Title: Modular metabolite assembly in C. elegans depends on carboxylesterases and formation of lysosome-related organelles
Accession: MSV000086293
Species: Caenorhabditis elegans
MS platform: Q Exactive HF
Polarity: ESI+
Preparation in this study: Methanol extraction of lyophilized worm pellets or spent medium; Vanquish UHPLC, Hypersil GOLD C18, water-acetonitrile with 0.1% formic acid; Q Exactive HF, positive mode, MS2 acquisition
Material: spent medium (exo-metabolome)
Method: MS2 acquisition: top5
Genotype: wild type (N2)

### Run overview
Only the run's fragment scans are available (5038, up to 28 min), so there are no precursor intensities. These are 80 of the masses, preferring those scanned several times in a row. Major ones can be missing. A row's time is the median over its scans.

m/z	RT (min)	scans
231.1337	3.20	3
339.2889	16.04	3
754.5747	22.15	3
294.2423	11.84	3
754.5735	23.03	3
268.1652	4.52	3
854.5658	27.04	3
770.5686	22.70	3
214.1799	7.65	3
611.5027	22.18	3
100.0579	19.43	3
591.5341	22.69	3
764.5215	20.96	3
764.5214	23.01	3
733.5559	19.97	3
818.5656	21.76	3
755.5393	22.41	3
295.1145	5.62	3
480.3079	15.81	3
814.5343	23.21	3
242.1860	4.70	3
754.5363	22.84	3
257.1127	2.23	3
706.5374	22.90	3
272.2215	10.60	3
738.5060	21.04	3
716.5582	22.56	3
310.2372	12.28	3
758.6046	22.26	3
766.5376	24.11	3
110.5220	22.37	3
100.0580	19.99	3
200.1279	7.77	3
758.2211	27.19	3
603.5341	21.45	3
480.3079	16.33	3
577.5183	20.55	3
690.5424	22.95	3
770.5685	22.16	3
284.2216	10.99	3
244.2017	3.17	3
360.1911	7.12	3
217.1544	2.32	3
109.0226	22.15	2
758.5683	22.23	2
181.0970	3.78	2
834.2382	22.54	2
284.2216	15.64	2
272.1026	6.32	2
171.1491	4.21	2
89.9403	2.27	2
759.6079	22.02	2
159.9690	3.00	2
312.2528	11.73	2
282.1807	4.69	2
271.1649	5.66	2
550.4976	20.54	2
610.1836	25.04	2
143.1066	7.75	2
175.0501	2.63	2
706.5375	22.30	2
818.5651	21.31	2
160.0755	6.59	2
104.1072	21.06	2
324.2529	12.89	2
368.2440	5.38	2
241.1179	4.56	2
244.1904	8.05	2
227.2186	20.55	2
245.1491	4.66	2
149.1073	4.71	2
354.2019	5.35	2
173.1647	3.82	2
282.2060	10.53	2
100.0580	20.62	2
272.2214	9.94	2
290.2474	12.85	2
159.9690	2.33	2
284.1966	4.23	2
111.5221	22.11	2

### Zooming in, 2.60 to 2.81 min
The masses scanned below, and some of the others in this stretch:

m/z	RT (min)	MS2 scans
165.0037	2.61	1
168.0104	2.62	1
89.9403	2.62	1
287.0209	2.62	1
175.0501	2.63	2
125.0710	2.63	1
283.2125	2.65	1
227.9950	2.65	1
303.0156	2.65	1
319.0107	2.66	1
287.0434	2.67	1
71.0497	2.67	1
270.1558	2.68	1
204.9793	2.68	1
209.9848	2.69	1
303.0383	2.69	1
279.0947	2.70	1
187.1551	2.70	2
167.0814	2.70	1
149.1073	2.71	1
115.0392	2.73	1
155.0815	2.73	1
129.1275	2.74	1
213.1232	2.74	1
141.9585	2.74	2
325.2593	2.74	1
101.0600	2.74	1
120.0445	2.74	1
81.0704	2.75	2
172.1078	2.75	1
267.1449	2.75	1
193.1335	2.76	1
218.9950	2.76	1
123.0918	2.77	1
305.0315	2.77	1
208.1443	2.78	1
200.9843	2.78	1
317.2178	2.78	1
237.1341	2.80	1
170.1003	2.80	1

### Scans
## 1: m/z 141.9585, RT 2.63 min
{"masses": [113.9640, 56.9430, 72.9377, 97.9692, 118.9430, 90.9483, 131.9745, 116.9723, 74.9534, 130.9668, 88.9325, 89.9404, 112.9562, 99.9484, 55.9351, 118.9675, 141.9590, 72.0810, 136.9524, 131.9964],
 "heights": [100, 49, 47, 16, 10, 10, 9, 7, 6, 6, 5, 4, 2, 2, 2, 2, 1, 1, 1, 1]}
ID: Reads as inorganic or metal-containing ion.

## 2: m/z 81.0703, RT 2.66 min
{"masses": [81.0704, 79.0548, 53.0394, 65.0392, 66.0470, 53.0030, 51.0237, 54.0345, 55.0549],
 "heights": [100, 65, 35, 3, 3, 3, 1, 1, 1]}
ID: Precursor loses C2H4 to 53.0394. Fragments with one fitting formula: 79.0548 C6H7+. No confident formula. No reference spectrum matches.

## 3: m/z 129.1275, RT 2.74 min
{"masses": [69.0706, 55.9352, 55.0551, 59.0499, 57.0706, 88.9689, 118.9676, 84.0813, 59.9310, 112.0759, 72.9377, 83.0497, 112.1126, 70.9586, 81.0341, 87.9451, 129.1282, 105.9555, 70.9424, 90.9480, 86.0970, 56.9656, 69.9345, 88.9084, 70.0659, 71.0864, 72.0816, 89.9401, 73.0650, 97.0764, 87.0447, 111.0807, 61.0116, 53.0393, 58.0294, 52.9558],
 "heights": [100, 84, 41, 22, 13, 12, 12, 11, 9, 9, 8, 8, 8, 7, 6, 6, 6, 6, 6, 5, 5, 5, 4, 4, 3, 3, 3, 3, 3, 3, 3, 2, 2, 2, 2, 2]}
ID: Fragments with one fitting formula: 84.0813 C5H10N+, 69.0706 C5H9+. No confident formula. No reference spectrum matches.

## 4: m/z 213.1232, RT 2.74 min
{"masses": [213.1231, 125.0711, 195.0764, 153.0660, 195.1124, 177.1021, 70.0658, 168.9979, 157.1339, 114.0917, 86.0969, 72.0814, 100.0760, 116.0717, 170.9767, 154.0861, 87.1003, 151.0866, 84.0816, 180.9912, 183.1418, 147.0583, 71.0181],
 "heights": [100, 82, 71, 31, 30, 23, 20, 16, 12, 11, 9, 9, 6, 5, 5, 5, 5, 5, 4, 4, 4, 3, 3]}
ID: C10H17N2O3+; most likely C10H16N2O3 as [M+H]+. No structure assigned.
Assigned peaks:
- 213.1231 = C10H17N2O3+ (precursor)
- 195.1124 = C10H15N2O2+ (loss of H2O)
- 177.1021 = C10H13N2O+ (loss of 2 H2O)
- 157.1339 = C8H17N2O+ (loss of C2O2)
- 154.0861 = C8H12NO2+ (loss of C2H5NO)
- 153.0660 = C7H9N2O2+ (loss of C3H8O)
- 151.0866 = C8H11N2O+ (loss of C2H6O2)
- 125.0711 = C6H9N2O+ (loss of C4H8O2)
- 116.0717 = C5H10NO2+ (loss of C5H7NO)
- 114.0917 = C6H12NO+ (loss of C4H5NO2)
- 100.0760 = C5H10NO+ (loss of C5H7NO2)
- 86.0969 = C5H12N+ (loss of C5H5NO3)
- 84.0816 = C5H10N+ (loss of C5H7NO3)
- 72.0814 = C4H10N+ (loss of C6H7NO3)
- 70.0658 = C4H8N+ (loss of C6H9NO3)

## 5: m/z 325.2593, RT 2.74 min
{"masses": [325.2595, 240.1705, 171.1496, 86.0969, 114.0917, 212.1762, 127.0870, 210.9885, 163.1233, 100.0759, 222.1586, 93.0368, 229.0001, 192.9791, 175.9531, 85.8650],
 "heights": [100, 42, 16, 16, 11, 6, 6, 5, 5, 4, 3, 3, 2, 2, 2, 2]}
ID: Fragments with one fitting formula: 171.1496 C9H19N2O+, 163.1233 C10H15N2+, 127.0870 C6H11N2O+, 114.0917 C6H12NO+, 100.0759 C5H10NO+, 86.0969 C5H12N+. No confident formula. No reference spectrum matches.

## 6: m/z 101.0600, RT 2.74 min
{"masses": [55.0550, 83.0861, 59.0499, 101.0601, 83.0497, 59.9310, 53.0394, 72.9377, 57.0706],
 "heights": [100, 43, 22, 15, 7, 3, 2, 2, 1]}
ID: C5H9O2+; most likely C5H8O2 as [M+H]+. No structure assigned. Class: Lactones.
Structure candidates for C5H8O2 [M+H]+, most likely first:
- 5-valerolactone, O=C1CCCCO1, p=16%
- pent-2-enoic acid, CCC=CC(=O)O, p=9%
- 4-ethyloxetan-2-one, CCC1CC(=O)O1, p=5%
- none of these, p=70%
Assigned peaks:
- 101.0601 = C5H9O2+ (precursor)
- 83.0497 = C5H7O+ (loss of H2O)
- 59.0499 = C3H7O+ (loss of C2H2O)
- 55.0550 = C4H7+ (loss of CH2O2)

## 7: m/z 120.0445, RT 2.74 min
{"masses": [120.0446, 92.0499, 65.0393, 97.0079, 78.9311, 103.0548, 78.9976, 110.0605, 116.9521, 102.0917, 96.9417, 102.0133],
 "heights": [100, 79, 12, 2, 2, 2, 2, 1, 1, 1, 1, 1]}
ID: Likely 2-Aminobenzoic acid, Nc1ccccc1C(=O)O or a close isomer (C7H7NO2, [M+H-H2O]+).
Structure candidates for C7H7NO2 [M+H-H2O]+, most likely first:
- 2-Aminobenzoic acid, Nc1ccccc1C(=O)O, p=46%
- none of these, p=54%
Assigned peaks:
- 120.0446 = C7H6NO+ (precursor)
- 92.0499 = C6H6N+ (loss of CO)
- 65.0393 = C5H5+ (loss of C2HNO)

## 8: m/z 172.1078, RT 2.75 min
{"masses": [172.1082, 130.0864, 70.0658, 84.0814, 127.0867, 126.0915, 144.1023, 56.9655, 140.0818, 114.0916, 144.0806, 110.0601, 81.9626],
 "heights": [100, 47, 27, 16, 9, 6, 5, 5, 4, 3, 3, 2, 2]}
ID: C7H14N3O2+; most likely C7H13N3O2 as [M+H]+. No structure assigned.
Assigned peaks:
- 172.1082 = C7H14N3O2+ (precursor)
- 140.0818 = C6H10N3O+ (loss of CH4O)
- 130.0864 = C6H12NO2+ (loss of CH2N2)
- 127.0867 = C6H11N2O+ (loss of CH3NO)
- 114.0916 = C6H12NO+ (loss of CH2N2O)
- 110.0601 = C6H8NO+ (loss of CH6N2O)
- 84.0814 = C5H10N+ (loss of C2H4N2O2)
- 70.0658 = C4H8N+ (loss of C3H6N2O2)

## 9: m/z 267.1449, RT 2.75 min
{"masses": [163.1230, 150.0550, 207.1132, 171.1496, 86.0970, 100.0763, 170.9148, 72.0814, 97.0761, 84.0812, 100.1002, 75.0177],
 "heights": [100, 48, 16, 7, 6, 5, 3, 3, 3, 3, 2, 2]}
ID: Best ion formula, uncertain: C12H19N4O3+. Another ion of the same compound would help confirm this.
Assigned peaks:
- 207.1132 = C11H15N2O2+ (loss of CH4N2O)
- 171.1496 = C9H19N2O+ (loss of C3N2O2)
- 163.1230 = C10H15N2+ (loss of C2H4N2O3)
- 150.0550 = C8H8NO2+ (loss of C4H11N3O)
- 100.0763 = C5H10NO+ (loss of C7H9N3O2)
- 86.0970 = C5H12N+ (loss of C7H7N3O3)

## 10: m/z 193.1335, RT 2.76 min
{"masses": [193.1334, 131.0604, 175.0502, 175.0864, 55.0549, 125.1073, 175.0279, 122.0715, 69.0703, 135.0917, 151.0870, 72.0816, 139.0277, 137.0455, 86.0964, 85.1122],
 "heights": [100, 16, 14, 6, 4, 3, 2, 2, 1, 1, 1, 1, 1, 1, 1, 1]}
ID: Best ion formula, uncertain: C11H17N2O+.

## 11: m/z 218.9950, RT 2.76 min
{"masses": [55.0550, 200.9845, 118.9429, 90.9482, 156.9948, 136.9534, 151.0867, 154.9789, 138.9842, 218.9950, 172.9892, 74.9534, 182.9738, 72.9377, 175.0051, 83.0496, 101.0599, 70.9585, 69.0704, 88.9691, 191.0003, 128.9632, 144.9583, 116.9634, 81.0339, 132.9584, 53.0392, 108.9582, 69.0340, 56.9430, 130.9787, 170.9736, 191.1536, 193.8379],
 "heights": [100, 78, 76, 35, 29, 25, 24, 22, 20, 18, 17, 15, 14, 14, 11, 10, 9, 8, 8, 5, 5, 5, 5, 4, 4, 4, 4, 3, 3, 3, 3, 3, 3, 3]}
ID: Reads as inorganic or metal-containing ion.

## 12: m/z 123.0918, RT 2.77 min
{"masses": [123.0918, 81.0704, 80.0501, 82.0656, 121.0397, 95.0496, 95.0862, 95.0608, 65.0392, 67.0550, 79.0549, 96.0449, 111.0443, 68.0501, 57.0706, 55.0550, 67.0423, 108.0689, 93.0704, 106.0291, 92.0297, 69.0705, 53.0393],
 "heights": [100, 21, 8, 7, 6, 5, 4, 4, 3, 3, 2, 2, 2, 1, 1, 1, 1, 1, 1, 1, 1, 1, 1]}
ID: Ion formula C7H11N2+; adduct and structure open.
Assigned peaks:
- 123.0918 = C7H11N2+ (precursor)
- 95.0608 = C5H7N2+ (loss of C2H4)
- 82.0656 = C5H8N+ (loss of C2H3N)
- 81.0704 = C6H9+ (loss of CH2N2)
- 80.0501 = C5H6N+ (loss of C2H5N)
- 79.0549 = C6H7+ (loss of CH4N2)
- 68.0501 = C4H6N+ (loss of C3H5N)
- 67.0550 = C5H7+ (loss of C2H4N2)
- 65.0392 = C5H5+ (loss of C2H6N2)
- 57.0706 = C4H9+ (loss of C3H2N2)
- 55.0550 = C4H7+ (loss of C3H4N2)

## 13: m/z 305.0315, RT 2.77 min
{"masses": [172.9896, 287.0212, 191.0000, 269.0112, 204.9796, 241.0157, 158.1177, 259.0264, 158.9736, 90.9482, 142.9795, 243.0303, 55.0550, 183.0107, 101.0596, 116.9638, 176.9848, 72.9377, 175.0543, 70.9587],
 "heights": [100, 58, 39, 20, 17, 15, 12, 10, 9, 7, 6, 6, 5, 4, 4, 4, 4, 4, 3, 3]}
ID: Precursor loses H2O to 287.0212, 2 H2O to 269.0112, CH2O2 + H2O to 241.0157, C5H8O4 to 172.9896. No confident formula. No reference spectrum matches.

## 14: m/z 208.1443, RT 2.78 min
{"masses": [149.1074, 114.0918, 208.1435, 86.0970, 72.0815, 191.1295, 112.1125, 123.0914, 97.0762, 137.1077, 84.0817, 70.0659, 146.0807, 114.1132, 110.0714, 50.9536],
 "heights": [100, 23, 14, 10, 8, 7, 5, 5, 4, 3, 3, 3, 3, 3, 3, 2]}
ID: Ion formula C11H18N3O+; adduct and structure open.
Assigned peaks:
- 208.1435 = C11H18N3O+ (precursor)
- 149.1074 = C9H13N2+ (loss of C2H5NO)
- 123.0914 = C7H11N2+ (loss of C4H7NO)
- 114.0918 = C6H12NO+ (loss of C5H6N2)
- 112.1125 = C7H14N+ (loss of C4H4N2O)
- 97.0762 = C5H9N2+ (loss of C6H9NO)
- 86.0970 = C5H12N+ (loss of C6H6N2O)
- 72.0815 = C4H10N+ (loss of C7H8N2O)

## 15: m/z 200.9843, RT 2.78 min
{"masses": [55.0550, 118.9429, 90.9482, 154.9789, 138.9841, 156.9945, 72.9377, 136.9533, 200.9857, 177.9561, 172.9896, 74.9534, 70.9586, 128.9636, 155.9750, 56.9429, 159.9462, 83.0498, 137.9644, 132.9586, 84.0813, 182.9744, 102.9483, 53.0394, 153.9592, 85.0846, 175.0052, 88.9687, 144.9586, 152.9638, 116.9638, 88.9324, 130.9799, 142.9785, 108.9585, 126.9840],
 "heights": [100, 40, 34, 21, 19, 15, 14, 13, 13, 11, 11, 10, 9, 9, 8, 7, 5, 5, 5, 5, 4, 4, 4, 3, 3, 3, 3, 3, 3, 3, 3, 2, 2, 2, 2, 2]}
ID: Reads as inorganic or metal-containing ion.

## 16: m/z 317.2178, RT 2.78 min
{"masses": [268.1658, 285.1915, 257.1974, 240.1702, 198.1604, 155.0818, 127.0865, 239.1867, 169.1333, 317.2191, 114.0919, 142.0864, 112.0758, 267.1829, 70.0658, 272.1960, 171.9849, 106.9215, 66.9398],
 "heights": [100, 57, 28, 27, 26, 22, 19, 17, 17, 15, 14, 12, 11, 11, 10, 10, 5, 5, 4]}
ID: Precursor loses C2H4O2 to 257.1974. Fragments with one fitting formula: 155.0818 C7H11N2O2+, 142.0864 C7H12NO2+, 127.0865 C6H11N2O+, 114.0919 C6H12NO+, 112.0758 C6H10NO+, 70.0658 C4H8N+. No confident formula. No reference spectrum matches.

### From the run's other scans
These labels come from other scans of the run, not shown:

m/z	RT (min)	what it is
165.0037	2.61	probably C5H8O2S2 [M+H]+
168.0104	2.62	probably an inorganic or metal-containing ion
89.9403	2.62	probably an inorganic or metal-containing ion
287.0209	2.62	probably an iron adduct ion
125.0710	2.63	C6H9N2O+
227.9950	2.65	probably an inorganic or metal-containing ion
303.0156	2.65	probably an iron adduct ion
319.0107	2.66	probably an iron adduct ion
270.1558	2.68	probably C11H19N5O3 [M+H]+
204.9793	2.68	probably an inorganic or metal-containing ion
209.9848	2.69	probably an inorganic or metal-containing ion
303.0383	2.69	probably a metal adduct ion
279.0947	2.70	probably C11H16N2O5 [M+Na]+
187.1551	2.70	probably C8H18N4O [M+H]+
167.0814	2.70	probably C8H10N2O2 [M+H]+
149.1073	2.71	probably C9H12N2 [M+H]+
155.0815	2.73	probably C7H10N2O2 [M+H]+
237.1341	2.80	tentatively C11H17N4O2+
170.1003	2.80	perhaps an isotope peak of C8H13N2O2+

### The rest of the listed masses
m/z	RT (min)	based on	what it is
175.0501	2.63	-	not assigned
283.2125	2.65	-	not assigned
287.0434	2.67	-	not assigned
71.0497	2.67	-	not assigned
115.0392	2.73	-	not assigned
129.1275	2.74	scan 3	not assigned
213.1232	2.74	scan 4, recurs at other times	probably C10H16N2O3 [M+H]+ (perhaps background, or a peak's tail)
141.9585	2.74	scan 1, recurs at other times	probably an inorganic or metal-containing ion (perhaps background, or a peak's tail)
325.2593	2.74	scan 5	not assigned
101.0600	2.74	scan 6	probably C5H8O2 [M+H]+
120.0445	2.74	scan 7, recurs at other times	likely 2-Aminobenzoic acid or an isomer, C7H7NO2 [M+H-H2O]+ (perhaps background, or a peak's tail)
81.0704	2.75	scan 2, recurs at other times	not assigned (perhaps background, or a peak's tail)
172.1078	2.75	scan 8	probably C7H13N3O2 [M+H]+
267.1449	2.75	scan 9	tentatively C12H19N4O3+
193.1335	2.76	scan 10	tentatively C11H17N2O+
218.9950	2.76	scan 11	probably an inorganic or metal-containing ion
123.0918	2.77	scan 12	C7H11N2+
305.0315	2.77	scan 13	not assigned
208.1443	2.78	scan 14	C11H18N3O+
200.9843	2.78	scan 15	probably an inorganic or metal-containing ion
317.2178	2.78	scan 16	not assigned